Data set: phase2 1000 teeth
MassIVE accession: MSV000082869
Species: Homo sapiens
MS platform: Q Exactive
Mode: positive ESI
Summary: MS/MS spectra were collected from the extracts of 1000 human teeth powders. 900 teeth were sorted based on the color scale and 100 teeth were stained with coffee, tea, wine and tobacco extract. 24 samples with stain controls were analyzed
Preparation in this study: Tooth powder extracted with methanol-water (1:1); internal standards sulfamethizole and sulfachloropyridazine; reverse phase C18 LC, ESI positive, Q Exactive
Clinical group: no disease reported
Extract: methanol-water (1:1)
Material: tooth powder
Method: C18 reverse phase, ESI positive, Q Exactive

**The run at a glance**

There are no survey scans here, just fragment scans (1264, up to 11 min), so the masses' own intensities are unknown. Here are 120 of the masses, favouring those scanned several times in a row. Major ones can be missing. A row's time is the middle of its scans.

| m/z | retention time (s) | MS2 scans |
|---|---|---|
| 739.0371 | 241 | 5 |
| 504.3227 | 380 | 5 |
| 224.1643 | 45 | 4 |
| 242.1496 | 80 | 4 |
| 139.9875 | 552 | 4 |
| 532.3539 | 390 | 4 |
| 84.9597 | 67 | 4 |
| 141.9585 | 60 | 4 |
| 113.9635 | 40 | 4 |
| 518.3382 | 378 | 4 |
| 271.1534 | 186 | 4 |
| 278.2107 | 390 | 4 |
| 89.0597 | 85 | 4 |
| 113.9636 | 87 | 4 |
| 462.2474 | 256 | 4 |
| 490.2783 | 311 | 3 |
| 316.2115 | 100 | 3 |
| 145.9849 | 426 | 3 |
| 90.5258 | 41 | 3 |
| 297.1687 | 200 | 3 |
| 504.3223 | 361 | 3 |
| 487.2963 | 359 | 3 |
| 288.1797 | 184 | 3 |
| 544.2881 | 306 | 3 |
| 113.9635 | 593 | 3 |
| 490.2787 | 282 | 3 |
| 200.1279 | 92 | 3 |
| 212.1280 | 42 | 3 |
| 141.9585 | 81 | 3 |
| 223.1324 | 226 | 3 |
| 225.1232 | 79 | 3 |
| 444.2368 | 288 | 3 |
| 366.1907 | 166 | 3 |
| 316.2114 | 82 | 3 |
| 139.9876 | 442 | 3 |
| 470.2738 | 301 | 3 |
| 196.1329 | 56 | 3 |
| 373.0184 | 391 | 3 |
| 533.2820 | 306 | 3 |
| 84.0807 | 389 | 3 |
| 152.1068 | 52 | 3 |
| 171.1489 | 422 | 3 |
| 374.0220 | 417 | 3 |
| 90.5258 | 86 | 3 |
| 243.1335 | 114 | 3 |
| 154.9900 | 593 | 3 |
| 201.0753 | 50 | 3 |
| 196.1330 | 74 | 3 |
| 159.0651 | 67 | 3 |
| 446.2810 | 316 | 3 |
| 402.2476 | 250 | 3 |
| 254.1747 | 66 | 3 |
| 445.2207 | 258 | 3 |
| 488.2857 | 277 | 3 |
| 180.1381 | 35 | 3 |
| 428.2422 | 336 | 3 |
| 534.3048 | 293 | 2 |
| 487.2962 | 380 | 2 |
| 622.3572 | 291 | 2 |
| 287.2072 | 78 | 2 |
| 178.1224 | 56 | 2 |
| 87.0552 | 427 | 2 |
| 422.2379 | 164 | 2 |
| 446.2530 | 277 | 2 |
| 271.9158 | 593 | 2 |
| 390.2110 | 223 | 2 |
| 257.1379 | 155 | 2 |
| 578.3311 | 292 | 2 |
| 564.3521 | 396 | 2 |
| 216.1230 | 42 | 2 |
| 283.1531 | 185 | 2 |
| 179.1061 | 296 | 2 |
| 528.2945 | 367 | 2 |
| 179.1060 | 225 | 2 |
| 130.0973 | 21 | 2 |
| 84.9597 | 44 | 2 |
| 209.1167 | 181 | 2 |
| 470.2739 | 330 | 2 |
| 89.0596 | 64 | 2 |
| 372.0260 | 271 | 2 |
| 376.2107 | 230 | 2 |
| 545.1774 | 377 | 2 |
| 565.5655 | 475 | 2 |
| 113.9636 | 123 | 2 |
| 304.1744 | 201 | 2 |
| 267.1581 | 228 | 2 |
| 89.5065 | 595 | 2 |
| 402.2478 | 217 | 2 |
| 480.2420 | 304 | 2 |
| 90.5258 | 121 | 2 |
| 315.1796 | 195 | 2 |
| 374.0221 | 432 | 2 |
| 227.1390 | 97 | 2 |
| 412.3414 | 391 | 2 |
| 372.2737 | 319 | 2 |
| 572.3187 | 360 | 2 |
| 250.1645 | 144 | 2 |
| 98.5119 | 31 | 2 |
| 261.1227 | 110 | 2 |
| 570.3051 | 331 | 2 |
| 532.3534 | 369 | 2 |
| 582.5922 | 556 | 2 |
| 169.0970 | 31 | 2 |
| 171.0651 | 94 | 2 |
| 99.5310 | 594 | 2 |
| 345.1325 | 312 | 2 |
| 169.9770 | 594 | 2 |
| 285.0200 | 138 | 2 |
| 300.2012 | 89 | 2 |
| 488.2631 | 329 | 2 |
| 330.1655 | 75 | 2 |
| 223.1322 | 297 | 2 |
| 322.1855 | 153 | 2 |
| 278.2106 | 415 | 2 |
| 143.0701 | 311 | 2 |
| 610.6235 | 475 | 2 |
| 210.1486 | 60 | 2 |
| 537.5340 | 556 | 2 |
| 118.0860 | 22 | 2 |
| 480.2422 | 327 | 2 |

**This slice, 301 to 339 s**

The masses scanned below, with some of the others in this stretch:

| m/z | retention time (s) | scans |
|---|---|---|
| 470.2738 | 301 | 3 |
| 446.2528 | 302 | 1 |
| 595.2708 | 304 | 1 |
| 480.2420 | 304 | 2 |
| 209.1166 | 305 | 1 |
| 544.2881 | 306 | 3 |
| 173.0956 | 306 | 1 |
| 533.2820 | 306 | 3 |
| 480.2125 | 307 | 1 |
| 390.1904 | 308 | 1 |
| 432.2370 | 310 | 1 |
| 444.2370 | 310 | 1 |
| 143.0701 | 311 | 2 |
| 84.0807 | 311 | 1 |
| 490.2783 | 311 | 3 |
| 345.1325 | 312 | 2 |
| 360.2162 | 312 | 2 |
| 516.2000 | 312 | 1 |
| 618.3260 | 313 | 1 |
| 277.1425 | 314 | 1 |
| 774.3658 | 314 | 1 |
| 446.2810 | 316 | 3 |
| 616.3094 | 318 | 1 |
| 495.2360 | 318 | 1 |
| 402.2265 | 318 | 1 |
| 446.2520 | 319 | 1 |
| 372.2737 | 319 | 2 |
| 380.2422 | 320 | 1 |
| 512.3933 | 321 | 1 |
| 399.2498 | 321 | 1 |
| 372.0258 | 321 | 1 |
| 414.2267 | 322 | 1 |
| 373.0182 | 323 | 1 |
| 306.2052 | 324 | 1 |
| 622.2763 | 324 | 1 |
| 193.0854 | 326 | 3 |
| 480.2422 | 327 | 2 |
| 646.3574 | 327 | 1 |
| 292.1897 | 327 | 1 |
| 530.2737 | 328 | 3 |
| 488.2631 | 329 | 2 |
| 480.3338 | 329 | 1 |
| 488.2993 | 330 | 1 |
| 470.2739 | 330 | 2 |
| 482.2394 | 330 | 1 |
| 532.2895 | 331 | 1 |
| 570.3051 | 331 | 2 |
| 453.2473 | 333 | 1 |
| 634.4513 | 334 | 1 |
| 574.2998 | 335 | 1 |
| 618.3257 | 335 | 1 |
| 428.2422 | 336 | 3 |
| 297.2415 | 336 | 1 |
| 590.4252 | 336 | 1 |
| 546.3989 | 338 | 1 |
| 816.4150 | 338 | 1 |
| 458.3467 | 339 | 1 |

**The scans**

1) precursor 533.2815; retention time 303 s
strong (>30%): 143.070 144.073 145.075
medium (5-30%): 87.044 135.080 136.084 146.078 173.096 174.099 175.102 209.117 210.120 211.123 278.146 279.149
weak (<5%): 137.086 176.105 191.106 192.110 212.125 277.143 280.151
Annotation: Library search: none. No formula scored well. By mass alone: 143.070 C7H11O3+, 135.080 C9H11O+, 87.044 C4H7O2+.

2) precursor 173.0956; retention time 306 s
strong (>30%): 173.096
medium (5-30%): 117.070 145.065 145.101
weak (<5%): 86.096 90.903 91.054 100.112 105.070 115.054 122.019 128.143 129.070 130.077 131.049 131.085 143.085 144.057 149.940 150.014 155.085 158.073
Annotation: Ion formula C12H13O+; adduct and structure open. Estimated probability 0.99.
Assigned peaks: 173.096 C12H13O+ (precursor); 158.073 C11H10O+•; 155.085 C12H11+ (H2O lost); 145.101 C11H13+ (CO lost); 145.065 C10H9O+ (C2H4 lost); 144.057 C10H8O+•; 143.085 C11H11+ (CH2O lost); 131.085 C10H11+ (C2H2O lost); 131.049 C9H7O+ (C3H6 lost); 129.070 C10H9+ (C2H4O lost); 117.070 C9H9+ (C3H4O lost); 115.054 C9H7+ (C3H6O lost); 105.070 C8H9+ (C4H4O lost); 91.054 C7H7+ (C5H6O lost)

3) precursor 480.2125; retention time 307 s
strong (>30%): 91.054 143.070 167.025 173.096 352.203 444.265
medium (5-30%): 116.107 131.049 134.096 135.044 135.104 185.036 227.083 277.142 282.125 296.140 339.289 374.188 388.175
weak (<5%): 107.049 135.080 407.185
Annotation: Ion formula probably C25H35ClNO6+. Estimated probability 0.88. Class: Benzene and substituted derivatives. A better scan would help confirm this.
Assigned peaks: 388.175 C21H26NO6+ (C4H9Cl lost); 374.188 C22H29ClNO2+; 352.203 C20H31ClNO2+; 296.140 C16H23ClNO2+; 282.125 C15H21ClNO2+; 277.142 C16H21O4+; 227.083 C12H16ClO2+; 185.036 C9H10ClO2+; 173.096 C12H13O+; 167.025 C9H8ClO+; 143.070 C7H11O3+; 135.044 C8H7O2+; 131.049 C9H7O+; 91.054 C7H7+

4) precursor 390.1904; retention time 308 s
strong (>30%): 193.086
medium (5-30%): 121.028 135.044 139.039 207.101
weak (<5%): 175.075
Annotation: Ion formula C21H28NO6+; adduct and structure open. Estimated probability 0.99.
Assigned peaks: 207.101 C12H15O3+; 193.086 C11H13O3+; 139.039 C7H7O3+; 135.044 C8H7O2+; 121.028 C7H5O2+

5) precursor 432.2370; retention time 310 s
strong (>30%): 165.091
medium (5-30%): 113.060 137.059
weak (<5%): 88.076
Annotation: Ion formula probably C24H34NO6+. Estimated probability 0.86.
Assigned peaks: 165.091 C10H13O2+; 137.059 C8H9O2+; 113.060 C6H9O2+

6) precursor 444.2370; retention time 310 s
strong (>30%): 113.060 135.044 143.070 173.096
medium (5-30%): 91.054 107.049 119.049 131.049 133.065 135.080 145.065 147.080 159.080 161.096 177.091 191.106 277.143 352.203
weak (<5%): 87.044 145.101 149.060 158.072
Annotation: Ion C25H34NO6+, likely [M+NH4]+ of C25H30O6; structure open. Estimated probability 1.00. Class: Benzene and substituted derivatives.
Assigned peaks: 277.143 C16H21O4+; 191.106 C12H15O2+; 177.091 C11H13O2+; 173.096 C12H13O+; 161.096 C11H13O+; 159.080 C11H11O+; 149.060 C9H9O2+; 147.080 C10H11O+; 145.101 C11H13+; 145.065 C10H9O+; 143.070 C7H11O3+; 135.080 C9H11O+; 135.044 C8H7O2+; 133.065 C9H9O+; 131.049 C9H7O+; 119.049 C8H7O+; 113.060 C6H9O2+; 107.049 C7H7O+; 91.054 C7H7+
Chance of each structure for C25H30O6 [M+NH4]+: 49% C=C(C)C(=O)OCC(O)COc1ccc(C(C)(C)c2ccc(OCC3CO3)cc2)cc1; 51% other

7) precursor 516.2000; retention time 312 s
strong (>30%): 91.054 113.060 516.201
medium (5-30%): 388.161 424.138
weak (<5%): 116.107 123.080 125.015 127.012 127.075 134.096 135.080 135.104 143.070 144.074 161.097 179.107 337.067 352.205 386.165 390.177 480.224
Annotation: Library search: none. No formula scored well. By mass alone: 143.070 C7H11O3+, 135.080 C9H11O+, 127.075 C7H11O2+, 123.080 C8H11O+, 113.060 C6H9O2+, 91.054 C7H7+.

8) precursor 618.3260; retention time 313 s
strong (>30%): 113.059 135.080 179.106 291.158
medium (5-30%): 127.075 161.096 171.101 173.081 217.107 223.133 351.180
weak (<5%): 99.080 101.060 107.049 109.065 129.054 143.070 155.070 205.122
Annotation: Tentatively C=C(C)C(=O)OCCOCC(O)COc1ccc(C(C)(C)c2ccc(OCC(O)COCCOC(=O)C(=C)C)cc2)cc1 or a related isomer (C33H44O10, [M+NH4]+). Estimated probability 0.52. Class: Benzene and substituted derivatives.
Assigned peaks: 351.180 C19H27O6+; 291.158 C17H23O4+; 223.133 C13H19O3+; 217.107 C10H17O5+; 179.106 C11H15O2+; 173.081 C8H13O4+; 171.101 C9H15O3+; 161.096 C11H13O+; 155.070 C8H11O3+; 135.080 C9H11O+; 127.075 C7H11O2+; 113.059 C6H9O2+

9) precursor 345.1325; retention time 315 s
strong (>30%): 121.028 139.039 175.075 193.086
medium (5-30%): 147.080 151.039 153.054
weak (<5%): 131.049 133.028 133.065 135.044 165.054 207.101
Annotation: Ion C19H21O6+, likely [M+H]+ of C19H20O6; structure open. Estimated probability 0.73.
Assigned peaks: 207.101 C12H15O3+; 193.086 C11H13O3+; 175.075 C11H11O2+; 153.054 C8H9O3+; 151.039 C8H7O3+; 147.080 C10H11O+; 139.039 C7H7O3+; 121.028 C7H5O2+

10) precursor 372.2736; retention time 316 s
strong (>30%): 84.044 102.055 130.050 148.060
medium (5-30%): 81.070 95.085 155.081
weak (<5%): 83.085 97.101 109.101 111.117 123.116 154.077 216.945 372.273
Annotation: Ion C20H38NO5+, likely [M+H]+ of C20H37NO5; structure open. Estimated probability 1.00. Class: Carboxylic acids and derivatives.
Assigned peaks: 372.273 C20H38NO5+ (precursor); 148.060 C5H10NO4+; 130.050 C5H8NO3+; 102.055 C4H8NO2+; 95.085 C7H11+; 84.044 C4H6NO+; 81.070 C6H9+
Chance of each structure for C20H37NO5 [M+H]+: 10% 2-(pentadecanoylamino)pentanedioic acid, CCCCCCCCCCCCCCC(=O)NC(CCC(=O)O)C(=O)O (in silico); 90% other

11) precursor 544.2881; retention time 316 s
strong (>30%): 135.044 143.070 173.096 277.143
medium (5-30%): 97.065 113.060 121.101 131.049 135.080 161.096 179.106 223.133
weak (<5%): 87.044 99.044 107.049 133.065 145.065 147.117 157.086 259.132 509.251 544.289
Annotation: Ion C30H42NO8+, likely [M+NH4]+ of C30H38O8; structure open. Estimated probability 0.94. Class: Benzene and substituted derivatives.
Assigned peaks: 544.289 C30H42NO8+ (precursor); 509.251 C30H37O7+ (H2O + NH3 lost); 277.143 C16H21O4+; 223.133 C13H19O3+; 179.106 C11H15O2+; 173.096 C12H13O+; 161.096 C11H13O+; 143.070 C7H11O3+; 135.080 C9H11O+; 135.044 C8H7O2+; 131.049 C9H7O+; 121.101 C9H13+; 113.060 C6H9O2+; 99.044 C5H7O2+; 97.065 C6H9O+
Chance of each structure for C30H38O8 [M+NH4]+: 9% C=C(C)C(=O)OCC(O)COc1ccc(C(C)(C)c2ccc(OCC(COC(=O)C(=C)C)OC)cc2)cc1 (in silico); 6% C=C(C)C(=O)OCC(O)COc1ccc(C(C)(C)c2ccc(OCC(COC)OC(=O)C(=C)C)cc2)cc1 (in silico); 5% C=C(C)C(=O)OCC(O)COc1ccc(C(C)(C)c2ccc(OCC(O)COC(=O)C(=C)C)cc2C)cc1; 80% other

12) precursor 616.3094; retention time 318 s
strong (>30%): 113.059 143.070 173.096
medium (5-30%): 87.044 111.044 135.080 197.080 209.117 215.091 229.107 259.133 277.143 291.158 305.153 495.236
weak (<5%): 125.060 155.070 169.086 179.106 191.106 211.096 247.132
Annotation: Ion C33H46NO10+, likely [M+NH4]+ of C33H42O10; structure open. Estimated probability 0.93. Class: Benzene and substituted derivatives.
Assigned peaks: 495.236 C29H35O7+; 305.153 C21H21O2+; 291.158 C17H23O4+; 277.143 C16H21O4+; 259.133 C16H19O3+; 247.132 C15H19O3+; 229.107 C11H17O5+; 215.091 C10H15O5+; 209.117 C12H17O3+; 197.080 C10H13O4+; 191.106 C12H15O2+; 179.106 C11H15O2+; 173.096 C12H13O+; 155.070 C8H11O3+; 143.070 C7H11O3+; 135.080 C9H11O+; 125.060 C7H9O2+; 113.059 C6H9O2+; 111.044 C6H7O2+; 87.044 C4H7O2+

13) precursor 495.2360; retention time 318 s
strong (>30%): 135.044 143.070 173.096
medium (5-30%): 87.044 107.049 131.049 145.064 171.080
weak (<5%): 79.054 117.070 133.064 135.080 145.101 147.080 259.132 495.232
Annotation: Ion formula C29H35O7+; adduct and structure open. Estimated probability 1.00. Class: Benzene and substituted derivatives.
Assigned peaks: 495.232 C29H35O7+ (precursor); 259.132 C16H19O3+; 173.096 C12H13O+; 171.080 C12H11O+; 145.101 C11H13+; 145.064 C10H9O+; 143.070 C7H11O3+; 135.044 C8H7O2+; 133.064 C9H9O+; 131.049 C9H7O+; 117.070 C9H9+; 107.049 C7H7O+; 87.044 C4H7O2+

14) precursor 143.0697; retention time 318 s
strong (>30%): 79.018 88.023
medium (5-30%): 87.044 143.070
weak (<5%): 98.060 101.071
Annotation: Ion formula C7H11O3+; adduct and structure open. May be an in-source fragment. Estimated probability 0.98.
Assigned peaks: 143.070 C7H11O3+ (precursor); 87.044 C4H7O2+ (C3H4O lost); 79.018 C5H3O+

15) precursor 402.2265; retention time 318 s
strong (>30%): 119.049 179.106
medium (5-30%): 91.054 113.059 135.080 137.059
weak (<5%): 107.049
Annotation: Ion formula C23H32NO5+; adduct and structure open. Estimated probability 1.00. Class: Benzene and substituted derivatives.
Assigned peaks: 179.106 C11H15O2+; 137.059 C8H9O2+; 135.080 C9H11O+; 119.049 C8H7O+; 113.059 C6H9O2+; 107.049 C7H7O+; 91.054 C7H7+

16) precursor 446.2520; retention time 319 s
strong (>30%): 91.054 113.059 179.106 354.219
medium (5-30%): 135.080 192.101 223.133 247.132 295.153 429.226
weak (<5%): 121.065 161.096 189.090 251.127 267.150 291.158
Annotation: Ion C25H36NO6+, likely [M+NH4]+ of C25H32O6; structure open. Estimated probability 0.93.
Assigned peaks: 429.226 C25H33O6+ (NH3 lost); 354.219 C23H30O3+•; 295.153 C16H23O5+; 247.132 C15H19O3+; 223.133 C13H19O3+; 192.101 C11H14NO2+; 179.106 C11H15O2+; 135.080 C9H11O+; 113.059 C6H9O2+; 91.054 C7H7+
Chance of each structure for C25H32O6 [M+NH4]+: 46% C=C(C)C(=O)OCCOCCOc1ccc(C(C)(C)c2ccc(OCCO)cc2)cc1; 54% other

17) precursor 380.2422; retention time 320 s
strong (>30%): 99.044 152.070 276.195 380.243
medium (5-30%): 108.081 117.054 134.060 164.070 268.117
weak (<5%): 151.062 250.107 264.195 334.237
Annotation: Ion C21H34NO5+, likely [M+H]+ of C21H33NO5; structure open. Estimated probability 0.99.
Assigned peaks: 380.243 C21H34NO5+ (precursor); 276.195 C17H26NO2+; 268.117 C13H18NO5+; 264.195 C16H26NO2+; 250.107 C13H16NO4+; 164.070 C9H10NO2+; 152.070 C8H10NO2+; 134.060 C8H8NO+; 117.054 C5H9O3+; 108.081 C7H10N+; 99.044 C5H7O2+

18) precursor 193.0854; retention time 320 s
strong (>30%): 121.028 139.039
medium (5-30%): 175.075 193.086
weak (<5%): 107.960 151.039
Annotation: Ion formula C11H13O3+; adduct and structure open. Estimated probability 1.00.
Assigned peaks: 193.086 C11H13O3+ (precursor); 175.075 C11H11O2+ (H2O lost); 151.039 C8H7O3+ (C3H6 lost); 139.039 C7H7O3+ (C4H6 lost); 121.028 C7H5O2+ (C4H8O lost)

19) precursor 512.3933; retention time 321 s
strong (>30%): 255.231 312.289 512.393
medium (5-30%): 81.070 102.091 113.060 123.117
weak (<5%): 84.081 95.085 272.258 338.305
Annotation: Ion formula probably C29H54NO6+. Estimated probability 0.77.
Assigned peaks: 512.393 C29H54NO6+ (precursor); 338.305 C21H40NO2+; 312.289 C19H38NO2+; 255.231 C16H31O2+; 123.117 C9H15+; 113.060 C6H9O2+; 102.091 C5H12NO+; 81.070 C6H9+

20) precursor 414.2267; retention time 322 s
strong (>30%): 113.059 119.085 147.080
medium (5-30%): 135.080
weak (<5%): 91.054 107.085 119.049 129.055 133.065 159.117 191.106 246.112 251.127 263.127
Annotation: Ion formula C24H32NO5+; adduct and structure open. Estimated probability 0.94.
Assigned peaks: 147.080 C10H11O+; 135.080 C9H11O+; 129.055 C6H9O3+; 119.085 C9H11+; 113.059 C6H9O2+; 107.085 C8H11+; 91.054 C7H7+

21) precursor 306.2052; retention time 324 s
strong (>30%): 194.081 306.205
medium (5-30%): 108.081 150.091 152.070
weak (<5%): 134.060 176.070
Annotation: Ion C18H28NO3+, likely [M+H]+ of C18H27NO3; structure open. Estimated probability 0.98. Class: Benzene and substituted derivatives.
Assigned peaks: 306.205 C18H28NO3+ (precursor); 194.081 C10H12NO3+; 152.070 C8H10NO2+; 150.091 C9H12NO+; 108.081 C7H10N+

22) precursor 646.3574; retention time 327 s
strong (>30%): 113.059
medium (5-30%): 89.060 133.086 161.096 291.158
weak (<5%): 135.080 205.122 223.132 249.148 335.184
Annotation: [M+NH4]+ of C35H48O10; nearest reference c1cc(OCCOCCOCCOC(=O)C(=C)C)ccc1C(C)(C)c1ccc(OCCOCCOCCOC(=O)C(=C)C)cc1, or a close isomer.
Assigned peaks: 335.184 C19H27O5+; 291.158 C17H23O4+; 205.122 C13H17O2+; 161.096 C11H13O+; 135.080 C9H11O+; 113.059 C6H9O2+

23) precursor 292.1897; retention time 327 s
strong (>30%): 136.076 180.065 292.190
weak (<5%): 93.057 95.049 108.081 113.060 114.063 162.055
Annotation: Ion C17H26NO3+, likely [M+H]+ of C17H25NO3; structure open. Estimated probability 0.97. Class: Benzene and substituted derivatives.
Assigned peaks: 292.190 C17H26NO3+ (precursor); 180.065 C9H10NO3+; 162.055 C9H8NO2+; 136.076 C8H10NO+; 113.060 C6H9O2+; 108.081 C7H10N+; 95.049 C6H7O+
Chance of each structure for C17H25NO3 [M+H]+: 14% octyl 4-acetamidobenzoate, CCCCCCCCOC(=O)c1ccc(NC(C)=O)cc1 (in silico); 5% CCCCCCCCOC(=O)c1ccc(N(C)C=O)cc1 (in silico); 81% other

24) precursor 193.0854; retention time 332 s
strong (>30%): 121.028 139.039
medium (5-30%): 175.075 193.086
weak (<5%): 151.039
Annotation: Ion formula C11H13O3+; adduct and structure open. Estimated probability 1.00.
Assigned peaks: 193.086 C11H13O3+ (precursor); 175.075 C11H11O2+ (H2O lost); 139.039 C7H7O3+ (C4H6 lost); 121.028 C7H5O2+ (C4H8O lost)

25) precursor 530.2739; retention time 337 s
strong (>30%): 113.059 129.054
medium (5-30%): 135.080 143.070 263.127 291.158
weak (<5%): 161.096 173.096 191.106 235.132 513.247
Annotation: Ion C29H40NO8+, likely [M+NH4]+ of C29H36O8; structure open. Estimated probability 1.00. Class: Benzene and substituted derivatives.
Assigned peaks: 291.158 C17H23O4+; 263.127 C15H19O4+; 235.132 C14H19O3+; 173.096 C12H13O+; 143.070 C7H11O3+; 135.080 C9H11O+; 129.054 C6H9O3+; 113.059 C6H9O2+

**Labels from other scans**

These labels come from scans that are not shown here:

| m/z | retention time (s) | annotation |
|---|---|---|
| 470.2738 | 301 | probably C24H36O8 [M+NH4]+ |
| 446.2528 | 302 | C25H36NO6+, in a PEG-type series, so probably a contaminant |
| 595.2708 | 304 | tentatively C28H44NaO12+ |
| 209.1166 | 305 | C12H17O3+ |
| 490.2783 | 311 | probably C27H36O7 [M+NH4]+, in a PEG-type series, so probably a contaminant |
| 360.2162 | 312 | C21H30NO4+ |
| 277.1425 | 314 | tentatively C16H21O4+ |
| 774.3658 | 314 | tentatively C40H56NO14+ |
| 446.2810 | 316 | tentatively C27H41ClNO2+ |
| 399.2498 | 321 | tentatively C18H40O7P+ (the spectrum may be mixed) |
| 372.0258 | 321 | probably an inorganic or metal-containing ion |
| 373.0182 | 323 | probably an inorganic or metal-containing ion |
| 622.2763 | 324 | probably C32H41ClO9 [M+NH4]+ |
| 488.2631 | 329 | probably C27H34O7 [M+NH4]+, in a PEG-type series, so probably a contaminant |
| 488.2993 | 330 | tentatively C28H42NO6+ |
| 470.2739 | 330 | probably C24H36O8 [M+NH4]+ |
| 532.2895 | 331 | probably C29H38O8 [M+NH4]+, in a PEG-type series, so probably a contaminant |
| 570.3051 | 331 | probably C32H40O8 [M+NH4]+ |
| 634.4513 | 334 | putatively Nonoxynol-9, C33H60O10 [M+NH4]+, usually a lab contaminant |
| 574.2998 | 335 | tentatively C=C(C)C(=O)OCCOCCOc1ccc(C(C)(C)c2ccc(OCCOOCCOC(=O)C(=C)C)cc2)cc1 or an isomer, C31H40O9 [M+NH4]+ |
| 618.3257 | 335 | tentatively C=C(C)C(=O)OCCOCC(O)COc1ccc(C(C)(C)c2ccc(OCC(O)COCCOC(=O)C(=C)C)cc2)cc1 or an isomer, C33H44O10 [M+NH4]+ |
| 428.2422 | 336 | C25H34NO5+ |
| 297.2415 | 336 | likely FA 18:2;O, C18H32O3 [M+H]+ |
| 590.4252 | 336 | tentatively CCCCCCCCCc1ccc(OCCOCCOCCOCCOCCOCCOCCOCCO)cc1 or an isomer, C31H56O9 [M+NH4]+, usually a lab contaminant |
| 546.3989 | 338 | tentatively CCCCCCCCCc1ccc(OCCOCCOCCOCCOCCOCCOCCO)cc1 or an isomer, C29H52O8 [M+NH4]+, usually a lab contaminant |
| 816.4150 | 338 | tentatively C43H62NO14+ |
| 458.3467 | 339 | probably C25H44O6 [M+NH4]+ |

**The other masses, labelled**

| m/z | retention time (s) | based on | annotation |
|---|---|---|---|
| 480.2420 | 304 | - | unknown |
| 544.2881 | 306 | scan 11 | probably C30H38O8 [M+NH4]+ |
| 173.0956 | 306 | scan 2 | C12H13O+ |
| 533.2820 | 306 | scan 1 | unknown |
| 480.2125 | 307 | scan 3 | tentatively C25H35ClNO6+ |
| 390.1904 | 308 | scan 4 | C21H28NO6+ |
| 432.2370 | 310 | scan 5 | tentatively C24H34NO6+ |
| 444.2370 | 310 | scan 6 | probably C25H30O6 [M+NH4]+, in a PEG-type series, so probably a contaminant |
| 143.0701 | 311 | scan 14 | C7H11O3+ |
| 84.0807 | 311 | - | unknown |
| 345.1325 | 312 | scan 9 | probably C19H20O6 [M+H]+ |
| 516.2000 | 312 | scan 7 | unknown |
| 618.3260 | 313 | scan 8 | tentatively C=C(C)C(=O)OCCOCC(O)COc1ccc(C(C)(C)c2ccc(OCC(O)COCCOC(=O)C(=C)C)cc2)cc1 or an isomer, C33H44O10 [M+NH4]+ |
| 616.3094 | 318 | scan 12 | probably C33H42O10 [M+NH4]+ |
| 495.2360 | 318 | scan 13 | C29H35O7+ |
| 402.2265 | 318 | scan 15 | C23H32NO5+, in a PEG-type series, so probably a contaminant |
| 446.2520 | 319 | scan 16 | probably C25H32O6 [M+NH4]+, in a PEG-type series, so probably a contaminant |
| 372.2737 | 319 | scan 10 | probably C20H37NO5 [M+H]+ |
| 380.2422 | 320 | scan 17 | probably C21H33NO5 [M+H]+ |
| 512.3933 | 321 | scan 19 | tentatively C29H54NO6+ |
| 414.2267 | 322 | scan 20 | C24H32NO5+ |
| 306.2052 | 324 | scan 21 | probably C18H27NO3 [M+H]+ |
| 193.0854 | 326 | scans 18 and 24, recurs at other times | C11H13O3+ (perhaps background, or a peak's tail) |
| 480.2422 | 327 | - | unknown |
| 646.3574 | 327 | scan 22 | tentatively C=C(C)C(=O)OCCOCCOCCOc1ccc(C(C)(C)c2ccc(OCCOCCOCCOC(=O)C(=C)C)cc2)cc1 or an isomer, C35H48O10 [M+NH4]+ |
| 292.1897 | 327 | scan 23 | probably C17H25NO3 [M+H]+ |
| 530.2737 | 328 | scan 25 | probably C29H36O8 [M+NH4]+ |
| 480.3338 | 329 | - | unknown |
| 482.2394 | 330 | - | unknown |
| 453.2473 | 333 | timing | probably [M+H]+ of the molecule that gives 470.2739 (C24H36O8) |

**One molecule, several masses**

- At 330 s, 2 masses probably come from one molecule, C24H36O8: 470.2739 [M+NH4]+ and 453.2473 [M+H]+.